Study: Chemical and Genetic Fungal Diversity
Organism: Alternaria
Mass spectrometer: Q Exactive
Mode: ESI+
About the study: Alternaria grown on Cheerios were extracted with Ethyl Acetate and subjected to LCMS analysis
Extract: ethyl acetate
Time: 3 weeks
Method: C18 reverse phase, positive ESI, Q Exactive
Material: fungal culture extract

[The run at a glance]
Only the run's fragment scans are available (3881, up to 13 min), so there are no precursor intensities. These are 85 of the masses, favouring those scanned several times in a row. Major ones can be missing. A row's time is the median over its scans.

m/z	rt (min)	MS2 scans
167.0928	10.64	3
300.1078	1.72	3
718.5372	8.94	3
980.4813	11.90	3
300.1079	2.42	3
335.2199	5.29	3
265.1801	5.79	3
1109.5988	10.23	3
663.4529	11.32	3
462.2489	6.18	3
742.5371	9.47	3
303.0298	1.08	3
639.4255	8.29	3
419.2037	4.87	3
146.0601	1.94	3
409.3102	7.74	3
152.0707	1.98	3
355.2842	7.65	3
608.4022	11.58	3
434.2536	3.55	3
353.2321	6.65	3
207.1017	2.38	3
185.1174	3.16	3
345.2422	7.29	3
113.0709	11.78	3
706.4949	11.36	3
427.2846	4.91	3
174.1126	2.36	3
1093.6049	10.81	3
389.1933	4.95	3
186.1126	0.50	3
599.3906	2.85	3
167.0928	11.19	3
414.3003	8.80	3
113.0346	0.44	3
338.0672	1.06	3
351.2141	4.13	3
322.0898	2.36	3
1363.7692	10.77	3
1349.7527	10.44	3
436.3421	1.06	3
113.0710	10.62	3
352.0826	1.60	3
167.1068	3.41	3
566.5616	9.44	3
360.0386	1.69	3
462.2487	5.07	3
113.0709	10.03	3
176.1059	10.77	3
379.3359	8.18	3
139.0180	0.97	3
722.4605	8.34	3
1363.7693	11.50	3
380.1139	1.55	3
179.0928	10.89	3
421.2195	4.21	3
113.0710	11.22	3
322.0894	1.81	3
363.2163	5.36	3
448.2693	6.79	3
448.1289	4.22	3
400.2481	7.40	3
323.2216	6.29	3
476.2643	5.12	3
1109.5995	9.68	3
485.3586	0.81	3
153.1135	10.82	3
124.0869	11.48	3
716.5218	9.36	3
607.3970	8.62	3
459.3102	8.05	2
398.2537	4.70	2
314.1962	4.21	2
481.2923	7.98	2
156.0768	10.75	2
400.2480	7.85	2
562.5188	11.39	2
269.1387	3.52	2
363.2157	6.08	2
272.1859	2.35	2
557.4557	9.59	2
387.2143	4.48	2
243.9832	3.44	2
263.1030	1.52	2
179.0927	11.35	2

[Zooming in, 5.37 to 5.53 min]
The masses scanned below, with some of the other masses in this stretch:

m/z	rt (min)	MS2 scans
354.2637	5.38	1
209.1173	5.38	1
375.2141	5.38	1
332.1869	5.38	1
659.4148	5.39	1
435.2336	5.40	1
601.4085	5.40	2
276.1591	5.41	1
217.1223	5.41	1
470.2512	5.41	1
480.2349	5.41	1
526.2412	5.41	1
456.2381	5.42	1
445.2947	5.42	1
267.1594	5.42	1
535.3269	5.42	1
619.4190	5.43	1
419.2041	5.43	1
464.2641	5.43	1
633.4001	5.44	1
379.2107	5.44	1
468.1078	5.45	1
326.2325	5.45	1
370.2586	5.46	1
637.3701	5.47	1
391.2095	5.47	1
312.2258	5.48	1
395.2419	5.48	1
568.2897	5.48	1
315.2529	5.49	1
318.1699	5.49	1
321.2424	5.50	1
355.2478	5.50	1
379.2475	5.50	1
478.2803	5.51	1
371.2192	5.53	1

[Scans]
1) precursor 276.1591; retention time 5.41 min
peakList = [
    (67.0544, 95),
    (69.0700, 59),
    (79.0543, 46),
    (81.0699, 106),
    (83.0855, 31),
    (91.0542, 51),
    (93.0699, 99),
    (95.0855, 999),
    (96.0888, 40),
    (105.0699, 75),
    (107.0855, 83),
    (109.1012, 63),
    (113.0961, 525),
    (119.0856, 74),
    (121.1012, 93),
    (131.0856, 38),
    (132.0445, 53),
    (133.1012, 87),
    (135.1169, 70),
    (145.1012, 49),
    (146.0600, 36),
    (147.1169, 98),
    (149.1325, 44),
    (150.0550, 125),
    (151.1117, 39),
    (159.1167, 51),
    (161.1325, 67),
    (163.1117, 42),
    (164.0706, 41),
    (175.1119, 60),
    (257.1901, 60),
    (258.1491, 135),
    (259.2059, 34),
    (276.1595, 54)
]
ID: Ion formula C16H22NO3+; adduct and structure open.
Peak assignments:
- 67.0544 C5H7+
- 69.0700 C5H9+
- 79.0543 C6H7+
- 81.0699 C6H9+
- 91.0542 C7H7+
- 93.0699 C7H9+
- 95.0855 C7H11+
- 105.0699 C8H9+
- 107.0855 C8H11+
- 109.1012 C8H13+
- 113.0961 C7H13O+
- 119.0856 C9H11+
- 132.0445 C8H6NO+
- 135.1169 C10H15+
- 145.1012 C11H13+
- 147.1169 C11H15+
- 149.1325 C11H17+
- 150.0550 C8H8NO2+
- 159.1167 C12H15+
- 161.1325 C12H17+
- 163.1117 C11H15O+
- 164.0706 C9H10NO2+
- 175.1119 C12H15O+
- 258.1491 C16H20NO2+
- 276.1595 precursor

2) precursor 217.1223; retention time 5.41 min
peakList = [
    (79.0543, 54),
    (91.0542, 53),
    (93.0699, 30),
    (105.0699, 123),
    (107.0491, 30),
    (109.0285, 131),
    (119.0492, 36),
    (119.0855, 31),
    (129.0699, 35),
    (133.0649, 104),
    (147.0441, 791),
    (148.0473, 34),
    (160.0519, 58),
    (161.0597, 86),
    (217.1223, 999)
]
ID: Ion formula C14H17O2+; adduct and structure open.
Peak assignments:
- 79.0543 C6H7+
- 91.0542 C7H7+
- 105.0699 C8H9+
- 109.0285 C6H5O2+
- 119.0492 C8H7O+
- 129.0699 C10H9+
- 133.0649 C9H9O+
- 147.0441 C9H7O2+
- 161.0597 C10H9O2+
- 217.1223 precursor

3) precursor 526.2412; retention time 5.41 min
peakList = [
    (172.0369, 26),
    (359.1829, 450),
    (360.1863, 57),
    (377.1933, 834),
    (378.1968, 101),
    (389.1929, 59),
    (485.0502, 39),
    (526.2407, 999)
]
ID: Tentative composition C27H37NNaO8+.
Peak assignments:
- 359.1829 C19H28NaO5+
- 377.1933 C19H30NaO6+
- 389.1929 C20H30NaO6+
- 526.2407 precursor

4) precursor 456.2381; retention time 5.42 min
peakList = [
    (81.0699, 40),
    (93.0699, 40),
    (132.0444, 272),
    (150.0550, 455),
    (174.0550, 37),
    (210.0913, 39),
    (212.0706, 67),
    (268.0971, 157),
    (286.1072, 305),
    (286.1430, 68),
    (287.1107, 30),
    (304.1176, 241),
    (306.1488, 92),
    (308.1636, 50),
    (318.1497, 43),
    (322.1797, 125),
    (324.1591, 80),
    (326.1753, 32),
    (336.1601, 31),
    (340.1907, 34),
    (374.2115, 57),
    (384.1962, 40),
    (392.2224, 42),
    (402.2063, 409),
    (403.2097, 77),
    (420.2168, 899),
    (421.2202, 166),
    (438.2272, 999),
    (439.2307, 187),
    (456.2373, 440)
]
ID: Tentative composition C26H34NO6+.
Peak assignments:
- 81.0699 C6H9+
- 132.0444 C8H6NO+
- 150.0550 C8H8NO2+
- 212.0706 C13H10NO2+
- 268.0971 C16H14NO3+
- 286.1072 C16H16NO4+
- 286.1430 C17H20NO3+
- 304.1176 C16H18NO5+
- 306.1488 C20H20NO2+
- 308.1636 C20H22NO2+
- 322.1797 C21H24NO2+
- 324.1591 C20H22NO3+
- 374.2115 C25H28NO2+
- 384.1962 C26H26NO2+
- 392.2224 C25H30NO3+
- 402.2063 C26H28NO3+
- 420.2168 C26H30NO4+
- 438.2272 C26H32NO5+
- 456.2373 precursor

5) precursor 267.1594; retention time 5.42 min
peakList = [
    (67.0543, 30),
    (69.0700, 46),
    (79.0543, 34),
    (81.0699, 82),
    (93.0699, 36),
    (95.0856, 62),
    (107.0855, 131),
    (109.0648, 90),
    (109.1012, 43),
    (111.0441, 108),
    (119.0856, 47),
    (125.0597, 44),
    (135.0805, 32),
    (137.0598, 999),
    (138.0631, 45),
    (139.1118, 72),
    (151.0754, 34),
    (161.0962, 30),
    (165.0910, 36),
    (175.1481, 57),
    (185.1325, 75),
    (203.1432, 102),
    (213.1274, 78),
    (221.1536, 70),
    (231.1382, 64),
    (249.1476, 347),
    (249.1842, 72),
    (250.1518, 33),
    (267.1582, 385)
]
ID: Ion formula C15H23O4+; adduct and structure open.
Peak assignments:
- 69.0700 C5H9+
- 81.0699 C6H9+
- 95.0856 C7H11+
- 107.0855 C8H11+
- 109.0648 C7H9O+
- 109.1012 C8H13+
- 111.0441 C6H7O2+
- 119.0856 C9H11+
- 125.0597 C7H9O2+
- 137.0598 C8H9O2+
- 139.1118 C9H15O+
- 175.1481 C13H19+
- 185.1325 C14H17+
- 203.1432 C14H19O+
- 213.1274 C15H17O+
- 221.1536 C14H21O2+
- 231.1382 C15H19O2+
- 267.1582 precursor

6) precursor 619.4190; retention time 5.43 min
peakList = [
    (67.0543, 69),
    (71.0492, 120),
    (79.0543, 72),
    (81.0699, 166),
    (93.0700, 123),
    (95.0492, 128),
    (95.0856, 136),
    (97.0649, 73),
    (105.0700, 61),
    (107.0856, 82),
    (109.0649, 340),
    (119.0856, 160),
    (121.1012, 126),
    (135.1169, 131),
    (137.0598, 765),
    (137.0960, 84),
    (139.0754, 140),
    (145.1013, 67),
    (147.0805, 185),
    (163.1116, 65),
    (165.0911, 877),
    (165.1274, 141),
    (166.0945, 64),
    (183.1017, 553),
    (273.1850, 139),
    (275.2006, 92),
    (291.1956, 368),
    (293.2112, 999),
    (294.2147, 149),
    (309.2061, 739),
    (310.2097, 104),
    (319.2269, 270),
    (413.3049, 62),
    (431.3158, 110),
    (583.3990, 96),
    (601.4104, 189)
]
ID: Tentative composition C36H59O8+.
Peak assignments:
- 67.0543 C5H7+
- 71.0492 C4H7O+
- 79.0543 C6H7+
- 81.0699 C6H9+
- 93.0700 C7H9+
- 95.0492 C6H7O+
- 95.0856 C7H11+
- 97.0649 C6H9O+
- 105.0700 C8H9+
- 107.0856 C8H11+
- 109.0649 C7H9O+
- 119.0856 C9H11+
- 135.1169 C10H15+
- 137.0598 C8H9O2+
- 137.0960 C9H13O+
- 139.0754 C8H11O2+
- 145.1013 C11H13+
- 147.0805 C10H11O+
- 163.1116 C11H15O+
- 165.0911 C10H13O2+
- 165.1274 C11H17O+
- 183.1017 C10H15O3+
- 273.1850 C18H25O2+
- 275.2006 C18H27O2+
- 291.1956 C18H27O3+
- 293.2112 C18H29O3+
- 309.2061 C18H29O4+
- 319.2269 C20H31O3+
- 413.3049 C27H41O3+
- 431.3158 C27H43O4+
- 583.3990 C36H55O6+
- 601.4104 C36H57O7+

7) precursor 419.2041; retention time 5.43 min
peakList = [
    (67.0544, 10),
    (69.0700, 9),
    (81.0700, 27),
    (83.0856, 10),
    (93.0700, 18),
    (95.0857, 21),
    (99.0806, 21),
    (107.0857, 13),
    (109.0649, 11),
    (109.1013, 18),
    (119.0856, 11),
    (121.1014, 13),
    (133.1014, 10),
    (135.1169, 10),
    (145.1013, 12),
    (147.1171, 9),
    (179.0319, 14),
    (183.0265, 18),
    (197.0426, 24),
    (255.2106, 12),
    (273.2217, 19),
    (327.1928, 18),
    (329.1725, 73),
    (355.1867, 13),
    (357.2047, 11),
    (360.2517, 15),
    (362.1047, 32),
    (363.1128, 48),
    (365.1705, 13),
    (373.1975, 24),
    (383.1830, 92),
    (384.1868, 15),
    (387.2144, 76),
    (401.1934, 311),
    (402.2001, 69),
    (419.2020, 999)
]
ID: C21H32NaO7+; most likely C21H32O7 as [M+Na]+. No structure assigned.
Peak assignments:
- 81.0700 C6H9+
- 93.0700 C7H9+
- 95.0857 C7H11+
- 99.0806 C6H11O+
- 107.0857 C8H11+
- 109.1013 C8H13+
- 179.0319 C7H8NaO4+
- 183.0265 C6H8NaO5+
- 197.0426 C7H10NaO5+
- 273.2217 C19H29O+
- 327.1928 C19H28NaO3+
- 329.1725 C18H26NaO4+
- 373.1975 C20H30NaO5+
- 401.1934 C21H30NaO6+
- 402.2001 C21H31NaO6+•
- 419.2020 precursor

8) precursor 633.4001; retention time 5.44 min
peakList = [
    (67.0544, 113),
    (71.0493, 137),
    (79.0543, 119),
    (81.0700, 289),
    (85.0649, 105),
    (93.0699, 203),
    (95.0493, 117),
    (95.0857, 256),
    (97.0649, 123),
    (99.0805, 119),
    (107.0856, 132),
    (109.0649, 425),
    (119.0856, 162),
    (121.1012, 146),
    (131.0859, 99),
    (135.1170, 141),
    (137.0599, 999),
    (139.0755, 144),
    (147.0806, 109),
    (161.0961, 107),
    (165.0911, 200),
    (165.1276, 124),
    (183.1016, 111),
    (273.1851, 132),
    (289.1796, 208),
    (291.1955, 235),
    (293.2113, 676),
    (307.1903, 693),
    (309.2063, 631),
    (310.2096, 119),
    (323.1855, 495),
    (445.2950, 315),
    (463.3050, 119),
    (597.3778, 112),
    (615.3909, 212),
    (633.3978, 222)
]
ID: Ion formula C36H57O9+; adduct and structure open.
Peak assignments:
- 67.0544 C5H7+
- 71.0493 C4H7O+
- 79.0543 C6H7+
- 81.0700 C6H9+
- 85.0649 C5H9O+
- 93.0699 C7H9+
- 95.0493 C6H7O+
- 95.0857 C7H11+
- 97.0649 C6H9O+
- 99.0805 C6H11O+
- 107.0856 C8H11+
- 109.0649 C7H9O+
- 119.0856 C9H11+
- 131.0859 C10H11+
- 135.1170 C10H15+
- 137.0599 C8H9O2+
- 139.0755 C8H11O2+
- 147.0806 C10H11O+
- 161.0961 C11H13O+
- 165.0911 C10H13O2+
- 165.1276 C11H17O+
- 183.1016 C10H15O3+
- 273.1851 C18H25O2+
- 289.1796 C18H25O3+
- 291.1955 C18H27O3+
- 293.2113 C18H29O3+
- 307.1903 C18H27O4+
- 309.2063 C18H29O4+
- 323.1855 C18H27O5+
- 445.2950 C27H41O5+
- 463.3050 C27H43O6+
- 597.3778 C36H53O7+
- 615.3909 C36H55O8+
- 633.3978 precursor

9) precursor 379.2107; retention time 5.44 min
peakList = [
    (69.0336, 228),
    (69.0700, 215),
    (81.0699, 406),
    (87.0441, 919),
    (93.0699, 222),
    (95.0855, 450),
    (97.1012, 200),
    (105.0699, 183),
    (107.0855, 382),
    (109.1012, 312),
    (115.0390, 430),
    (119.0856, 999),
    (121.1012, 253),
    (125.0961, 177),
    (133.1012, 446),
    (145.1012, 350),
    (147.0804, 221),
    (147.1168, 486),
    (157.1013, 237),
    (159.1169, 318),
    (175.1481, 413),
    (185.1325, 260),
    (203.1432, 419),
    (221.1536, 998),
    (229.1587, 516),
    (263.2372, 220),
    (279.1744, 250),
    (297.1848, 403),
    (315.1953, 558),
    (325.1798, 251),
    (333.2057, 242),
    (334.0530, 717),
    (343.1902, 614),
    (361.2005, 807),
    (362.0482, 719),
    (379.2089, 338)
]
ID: Ion formula C21H31O6+; adduct and structure open.
Ranked candidates for C21H30O6 [M+H]+:
- Tricycloalterfurene F, CC(=CC1CC2(C)OC3=C(CC2O1)C(=O)C(O)CC3)CCCC(C)C(=O)O 0.07
- Tricycloalterfurene E, CC(=CC1CC2(C)OC3=C(CC2O1)C(=O)CCC3O)CCCC(C)C(=O)O 0.03
- not listed 0.90
Peak assignments:
- 69.0336 C4H5O+
- 69.0700 C5H9+
- 81.0699 C6H9+
- 87.0441 C4H7O2+
- 93.0699 C7H9+
- 95.0855 C7H11+
- 97.1012 C7H13+
- 105.0699 C8H9+
- 107.0855 C8H11+
- 109.1012 C8H13+
- 115.0390 C5H7O3+
- 119.0856 C9H11+
- 125.0961 C8H13O+
- 145.1012 C11H13+
- 147.0804 C10H11O+
- 147.1168 C11H15+
- 157.1013 C12H13+
- 159.1169 C12H15+
- 175.1481 C13H19+
- 185.1325 C14H17+
- 203.1432 C14H19O+
- 221.1536 C14H21O2+
- 229.1587 C16H21O+
- 263.2372 C18H31O+
- 279.1744 C20H23O+
- 297.1848 C20H25O2+
- 315.1953 C20H27O3+
- 325.1798 C21H25O3+
- 333.2057 C20H29O4+
- 343.1902 C21H27O4+
- 361.2005 C21H29O5+
- 379.2089 precursor

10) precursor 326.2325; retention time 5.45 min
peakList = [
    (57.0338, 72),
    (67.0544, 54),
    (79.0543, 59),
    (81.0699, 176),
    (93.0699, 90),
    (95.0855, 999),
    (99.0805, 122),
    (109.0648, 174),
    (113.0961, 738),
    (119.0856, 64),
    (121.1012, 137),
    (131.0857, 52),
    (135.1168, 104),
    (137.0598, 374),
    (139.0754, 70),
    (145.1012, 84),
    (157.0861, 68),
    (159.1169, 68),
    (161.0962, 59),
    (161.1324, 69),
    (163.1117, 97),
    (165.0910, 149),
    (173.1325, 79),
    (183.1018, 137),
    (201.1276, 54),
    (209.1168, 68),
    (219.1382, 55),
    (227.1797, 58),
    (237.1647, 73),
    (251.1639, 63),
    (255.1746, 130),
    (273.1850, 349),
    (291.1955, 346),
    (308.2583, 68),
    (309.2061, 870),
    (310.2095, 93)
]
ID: C18H32NO4+; most likely C18H28O4 as [M+NH4]+. No structure assigned.
Peak assignments:
- 57.0338 C3H5O+
- 67.0544 C5H7+
- 79.0543 C6H7+
- 81.0699 C6H9+
- 93.0699 C7H9+
- 95.0855 C7H11+
- 99.0805 C6H11O+
- 109.0648 C7H9O+
- 113.0961 C7H13O+
- 119.0856 C9H11+
- 131.0857 C10H11+
- 135.1168 C10H15+
- 137.0598 C8H9O2+
- 139.0754 C8H11O2+
- 145.1012 C11H13+
- 157.0861 C8H13O3+
- 159.1169 C12H15+
- 161.0962 C11H13O+
- 161.1324 C12H17+
- 163.1117 C11H15O+
- 165.0910 C10H13O2+
- 173.1325 C13H17+
- 183.1018 C10H15O3+
- 209.1168 C12H17O3+
- 227.1797 C17H23+
- 237.1647 C18H21+
- 251.1639 C15H23O3+
- 255.1746 C18H23O+
- 273.1850 C18H25O2+
- 291.1955 C18H27O3+
- 309.2061 C18H29O4+

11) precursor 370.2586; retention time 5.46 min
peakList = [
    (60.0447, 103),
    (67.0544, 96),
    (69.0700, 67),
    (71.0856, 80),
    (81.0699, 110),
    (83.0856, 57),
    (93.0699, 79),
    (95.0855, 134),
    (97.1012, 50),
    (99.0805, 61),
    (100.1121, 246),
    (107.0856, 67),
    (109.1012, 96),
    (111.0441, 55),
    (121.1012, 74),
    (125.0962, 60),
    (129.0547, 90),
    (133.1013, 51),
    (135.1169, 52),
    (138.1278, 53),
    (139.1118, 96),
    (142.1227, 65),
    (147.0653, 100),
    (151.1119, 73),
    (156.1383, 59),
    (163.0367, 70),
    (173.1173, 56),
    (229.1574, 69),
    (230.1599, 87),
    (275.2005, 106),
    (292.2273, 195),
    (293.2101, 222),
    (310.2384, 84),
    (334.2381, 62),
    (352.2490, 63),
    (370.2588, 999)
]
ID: Tentative composition C20H36NO5+.
Peak assignments:
- 60.0447 C2H6NO+
- 67.0544 C5H7+
- 69.0700 C5H9+
- 71.0856 C5H11+
- 81.0699 C6H9+
- 83.0856 C6H11+
- 93.0699 C7H9+
- 95.0855 C7H11+
- 97.1012 C7H13+
- 99.0805 C6H11O+
- 100.1121 C6H14N+
- 107.0856 C8H11+
- 109.1012 C8H13+
- 111.0441 C6H7O2+
- 125.0962 C8H13O+
- 129.0547 C6H9O3+
- 135.1169 C10H15+
- 138.1278 C9H16N+
- 139.1118 C9H15O+
- 142.1227 C8H16NO+
- 147.0653 C6H11O4+
- 151.1119 C10H15O+
- 156.1383 C9H18NO+
- 173.1173 C9H17O3+
- 275.2005 C18H27O2+
- 292.2273 C18H30NO2+
- 310.2384 C18H32NO3+
- 334.2381 C20H32NO3+
- 352.2490 C20H34NO4+
- 370.2588 precursor

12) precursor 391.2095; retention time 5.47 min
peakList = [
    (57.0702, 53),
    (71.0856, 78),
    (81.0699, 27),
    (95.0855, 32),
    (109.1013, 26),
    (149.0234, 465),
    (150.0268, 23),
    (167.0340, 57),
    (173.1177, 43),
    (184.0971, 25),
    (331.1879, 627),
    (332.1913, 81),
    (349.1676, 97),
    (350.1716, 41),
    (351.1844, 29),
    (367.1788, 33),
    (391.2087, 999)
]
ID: C20H32NaO6+; most likely C20H32O6 as [M+Na]+. No structure assigned.
Peak assignments:
- 57.0702 C4H9+
- 71.0856 C5H11+
- 81.0699 C6H9+
- 95.0855 C7H11+
- 109.1013 C8H13+
- 149.0234 C8H5O3+
- 167.0340 C8H7O4+
- 173.1177 C9H17O3+
- 331.1879 C18H28NaO4+
- 391.2087 precursor

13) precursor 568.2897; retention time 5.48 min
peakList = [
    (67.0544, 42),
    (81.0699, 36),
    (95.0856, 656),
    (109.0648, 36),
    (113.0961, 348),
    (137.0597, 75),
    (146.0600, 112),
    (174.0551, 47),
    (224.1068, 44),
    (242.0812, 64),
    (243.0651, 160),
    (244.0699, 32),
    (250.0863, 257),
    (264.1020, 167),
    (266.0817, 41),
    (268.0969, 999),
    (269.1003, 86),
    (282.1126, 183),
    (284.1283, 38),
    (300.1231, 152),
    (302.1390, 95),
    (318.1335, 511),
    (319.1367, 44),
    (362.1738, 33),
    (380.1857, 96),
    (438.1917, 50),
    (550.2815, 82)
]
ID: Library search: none. Ranked ion formulas (unconfirmed): C32H42NO8+ 0.88. If C32H42NO8+: assigned product ions: 550.2815 C32H40NO7+, 438.1917 C25H28NO6+, 380.1857 C23H26NO4+, 318.1335 C17H20NO5+, 302.1390 C17H20NO4+, 300.1231 C17H18NO4+, 282.1126 C17H16NO3+, 268.0969 C16H14NO3+, 266.0817 C16H12NO3+, 264.1020 C17H14NO2+, 250.0863 C16H12NO2+, 243.0651 C14H11O4+, 242.0812 C14H12NO3+, 224.1068 C15H14NO+, 174.0551 C10H8NO2+, 146.0600 C9H8NO+, 137.0597 C8H9O2+, 113.0961 C7H13O+, 95.0856 C7H11+, 67.0544 C5H7+.

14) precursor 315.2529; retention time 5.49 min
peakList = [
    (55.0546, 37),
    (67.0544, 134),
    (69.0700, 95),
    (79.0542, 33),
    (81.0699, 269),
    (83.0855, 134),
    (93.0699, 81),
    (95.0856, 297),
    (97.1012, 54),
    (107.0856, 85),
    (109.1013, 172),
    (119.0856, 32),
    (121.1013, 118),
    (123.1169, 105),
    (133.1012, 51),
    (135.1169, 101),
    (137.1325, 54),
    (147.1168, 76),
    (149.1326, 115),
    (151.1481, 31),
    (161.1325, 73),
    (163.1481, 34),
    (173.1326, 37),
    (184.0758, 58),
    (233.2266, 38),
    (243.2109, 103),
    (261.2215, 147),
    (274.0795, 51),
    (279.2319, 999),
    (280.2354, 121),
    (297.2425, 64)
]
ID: C18H35O4+; most likely C18H34O4 as [M+H]+. No structure assigned.
Ranked candidates for C18H34O4 [M+H]+:
- 18-hydroxy-(9,10)-epoxy-octadecanoate, O=C(O)CCCCCCCC1OC1CCCCCCCCO 0.10
- not listed 0.90
Peak assignments:
- 67.0544 C5H7+
- 69.0700 C5H9+
- 81.0699 C6H9+
- 83.0855 C6H11+
- 93.0699 C7H9+
- 95.0856 C7H11+
- 97.1012 C7H13+
- 107.0856 C8H11+
- 109.1013 C8H13+
- 123.1169 C9H15+
- 135.1169 C10H15+
- 137.1325 C10H17+
- 147.1168 C11H15+
- 149.1326 C11H17+
- 161.1325 C12H17+
- 243.2109 C18H27+
- 261.2215 C18H29O+
- 279.2319 C18H31O2+
- 297.2425 C18H33O3+

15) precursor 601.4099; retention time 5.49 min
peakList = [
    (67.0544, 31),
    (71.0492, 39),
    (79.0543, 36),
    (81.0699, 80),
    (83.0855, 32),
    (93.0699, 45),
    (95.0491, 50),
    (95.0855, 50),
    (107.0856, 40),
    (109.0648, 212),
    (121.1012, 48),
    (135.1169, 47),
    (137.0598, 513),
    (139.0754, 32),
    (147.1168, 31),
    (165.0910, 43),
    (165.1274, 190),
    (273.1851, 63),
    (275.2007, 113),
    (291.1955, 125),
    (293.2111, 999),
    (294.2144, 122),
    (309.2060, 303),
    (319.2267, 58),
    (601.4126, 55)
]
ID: Tentative composition C36H57O7+.
Peak assignments:
- 81.0699 C6H9+
- 93.0699 C7H9+
- 95.0491 C6H7O+
- 95.0855 C7H11+
- 107.0856 C8H11+
- 109.0648 C7H9O+
- 135.1169 C10H15+
- 137.0598 C8H9O2+
- 165.0910 C10H13O2+
- 165.1274 C11H17O+
- 273.1851 C18H25O2+
- 275.2007 C18H27O2+
- 291.1955 C18H27O3+
- 293.2111 C18H29O3+
- 309.2060 C18H29O4+
- 319.2267 C20H31O3+
- 601.4126 precursor

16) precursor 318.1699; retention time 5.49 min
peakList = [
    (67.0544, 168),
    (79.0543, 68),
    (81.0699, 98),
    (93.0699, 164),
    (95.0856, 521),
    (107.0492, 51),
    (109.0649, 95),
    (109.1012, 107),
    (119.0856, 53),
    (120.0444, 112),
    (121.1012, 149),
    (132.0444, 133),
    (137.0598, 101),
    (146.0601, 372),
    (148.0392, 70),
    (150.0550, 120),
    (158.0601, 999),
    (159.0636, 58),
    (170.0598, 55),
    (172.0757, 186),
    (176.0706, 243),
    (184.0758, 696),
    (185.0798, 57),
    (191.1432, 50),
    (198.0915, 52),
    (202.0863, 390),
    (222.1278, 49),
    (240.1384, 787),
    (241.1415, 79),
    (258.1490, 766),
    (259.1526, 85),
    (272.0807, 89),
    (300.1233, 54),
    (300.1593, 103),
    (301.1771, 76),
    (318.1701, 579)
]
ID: Formula only (level 4): ion C18H24NO4+; adduct uncertain.
Peak assignments:
- 67.0544 C5H7+
- 79.0543 C6H7+
- 81.0699 C6H9+
- 93.0699 C7H9+
- 95.0856 C7H11+
- 107.0492 C7H7O+
- 109.0649 C7H9O+
- 109.1012 C8H13+
- 119.0856 C9H11+
- 120.0444 C7H6NO+
- 132.0444 C8H6NO+
- 137.0598 C8H9O2+
- 146.0601 C9H8NO+
- 148.0392 C8H6NO2+
- 150.0550 C8H8NO2+
- 158.0601 C10H8NO+
- 170.0598 C11H8NO+
- 172.0757 C11H10NO+
- 176.0706 C10H10NO2+
- 184.0758 C12H10NO+
- 191.1432 C13H19O+
- 198.0915 C13H12NO+
- 202.0863 C12H12NO2+
- 222.1278 C16H16N+
- 240.1384 C16H18NO+
- 258.1490 C16H20NO2+
- 300.1593 C18H22NO3+
- 318.1701 precursor

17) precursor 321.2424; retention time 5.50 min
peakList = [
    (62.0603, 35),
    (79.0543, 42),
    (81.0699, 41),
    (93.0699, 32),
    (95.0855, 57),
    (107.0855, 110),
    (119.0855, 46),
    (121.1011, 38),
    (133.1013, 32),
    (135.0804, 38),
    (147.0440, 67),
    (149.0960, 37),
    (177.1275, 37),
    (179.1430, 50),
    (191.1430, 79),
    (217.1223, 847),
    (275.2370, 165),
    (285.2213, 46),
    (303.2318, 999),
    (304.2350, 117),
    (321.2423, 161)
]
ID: Ion formula C20H33O3+; adduct and structure open. May be an in-source fragment.
Peak assignments:
- 79.0543 C6H7+
- 81.0699 C6H9+
- 95.0855 C7H11+
- 107.0855 C8H11+
- 119.0855 C9H11+
- 147.0440 C9H7O2+
- 179.1430 C12H19O+
- 191.1430 C13H19O+
- 275.2370 C19H31O+
- 285.2213 C20H29O+
- 303.2318 C20H31O2+
- 321.2423 precursor

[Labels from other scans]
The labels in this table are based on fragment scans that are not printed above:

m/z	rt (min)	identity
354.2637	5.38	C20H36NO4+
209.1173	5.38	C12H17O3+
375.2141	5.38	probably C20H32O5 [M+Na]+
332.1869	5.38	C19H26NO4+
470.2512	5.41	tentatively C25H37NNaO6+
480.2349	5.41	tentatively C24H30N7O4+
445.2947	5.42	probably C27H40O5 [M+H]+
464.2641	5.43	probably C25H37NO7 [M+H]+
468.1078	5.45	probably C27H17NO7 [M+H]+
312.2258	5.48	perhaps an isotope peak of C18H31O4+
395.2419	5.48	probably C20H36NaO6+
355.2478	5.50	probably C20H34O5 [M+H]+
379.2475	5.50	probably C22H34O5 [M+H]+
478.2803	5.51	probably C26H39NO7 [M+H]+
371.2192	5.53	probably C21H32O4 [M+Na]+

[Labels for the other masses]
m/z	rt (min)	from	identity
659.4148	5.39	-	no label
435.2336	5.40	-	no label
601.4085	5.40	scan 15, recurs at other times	tentatively C36H57O7+ (perhaps background, or a peak's tail)
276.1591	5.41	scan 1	C16H22NO3+
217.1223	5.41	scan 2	C14H17O2+
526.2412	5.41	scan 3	tentatively C27H37NNaO8+
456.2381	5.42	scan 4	tentatively C26H34NO6+
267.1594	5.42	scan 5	C15H23O4+
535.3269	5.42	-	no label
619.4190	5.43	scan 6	tentatively C36H59O8+
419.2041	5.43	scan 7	probably C21H32O7 [M+Na]+
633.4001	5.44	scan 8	C36H57O9+
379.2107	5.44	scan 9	C21H31O6+
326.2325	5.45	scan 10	probably C18H28O4 [M+NH4]+
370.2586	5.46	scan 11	tentatively C20H36NO5+
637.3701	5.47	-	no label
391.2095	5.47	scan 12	probably C20H32O6 [M+Na]+
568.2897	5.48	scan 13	no label
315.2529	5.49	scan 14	probably C18H34O4 [M+H]+
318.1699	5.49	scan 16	C18H24NO4+
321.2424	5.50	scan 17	C20H33O3+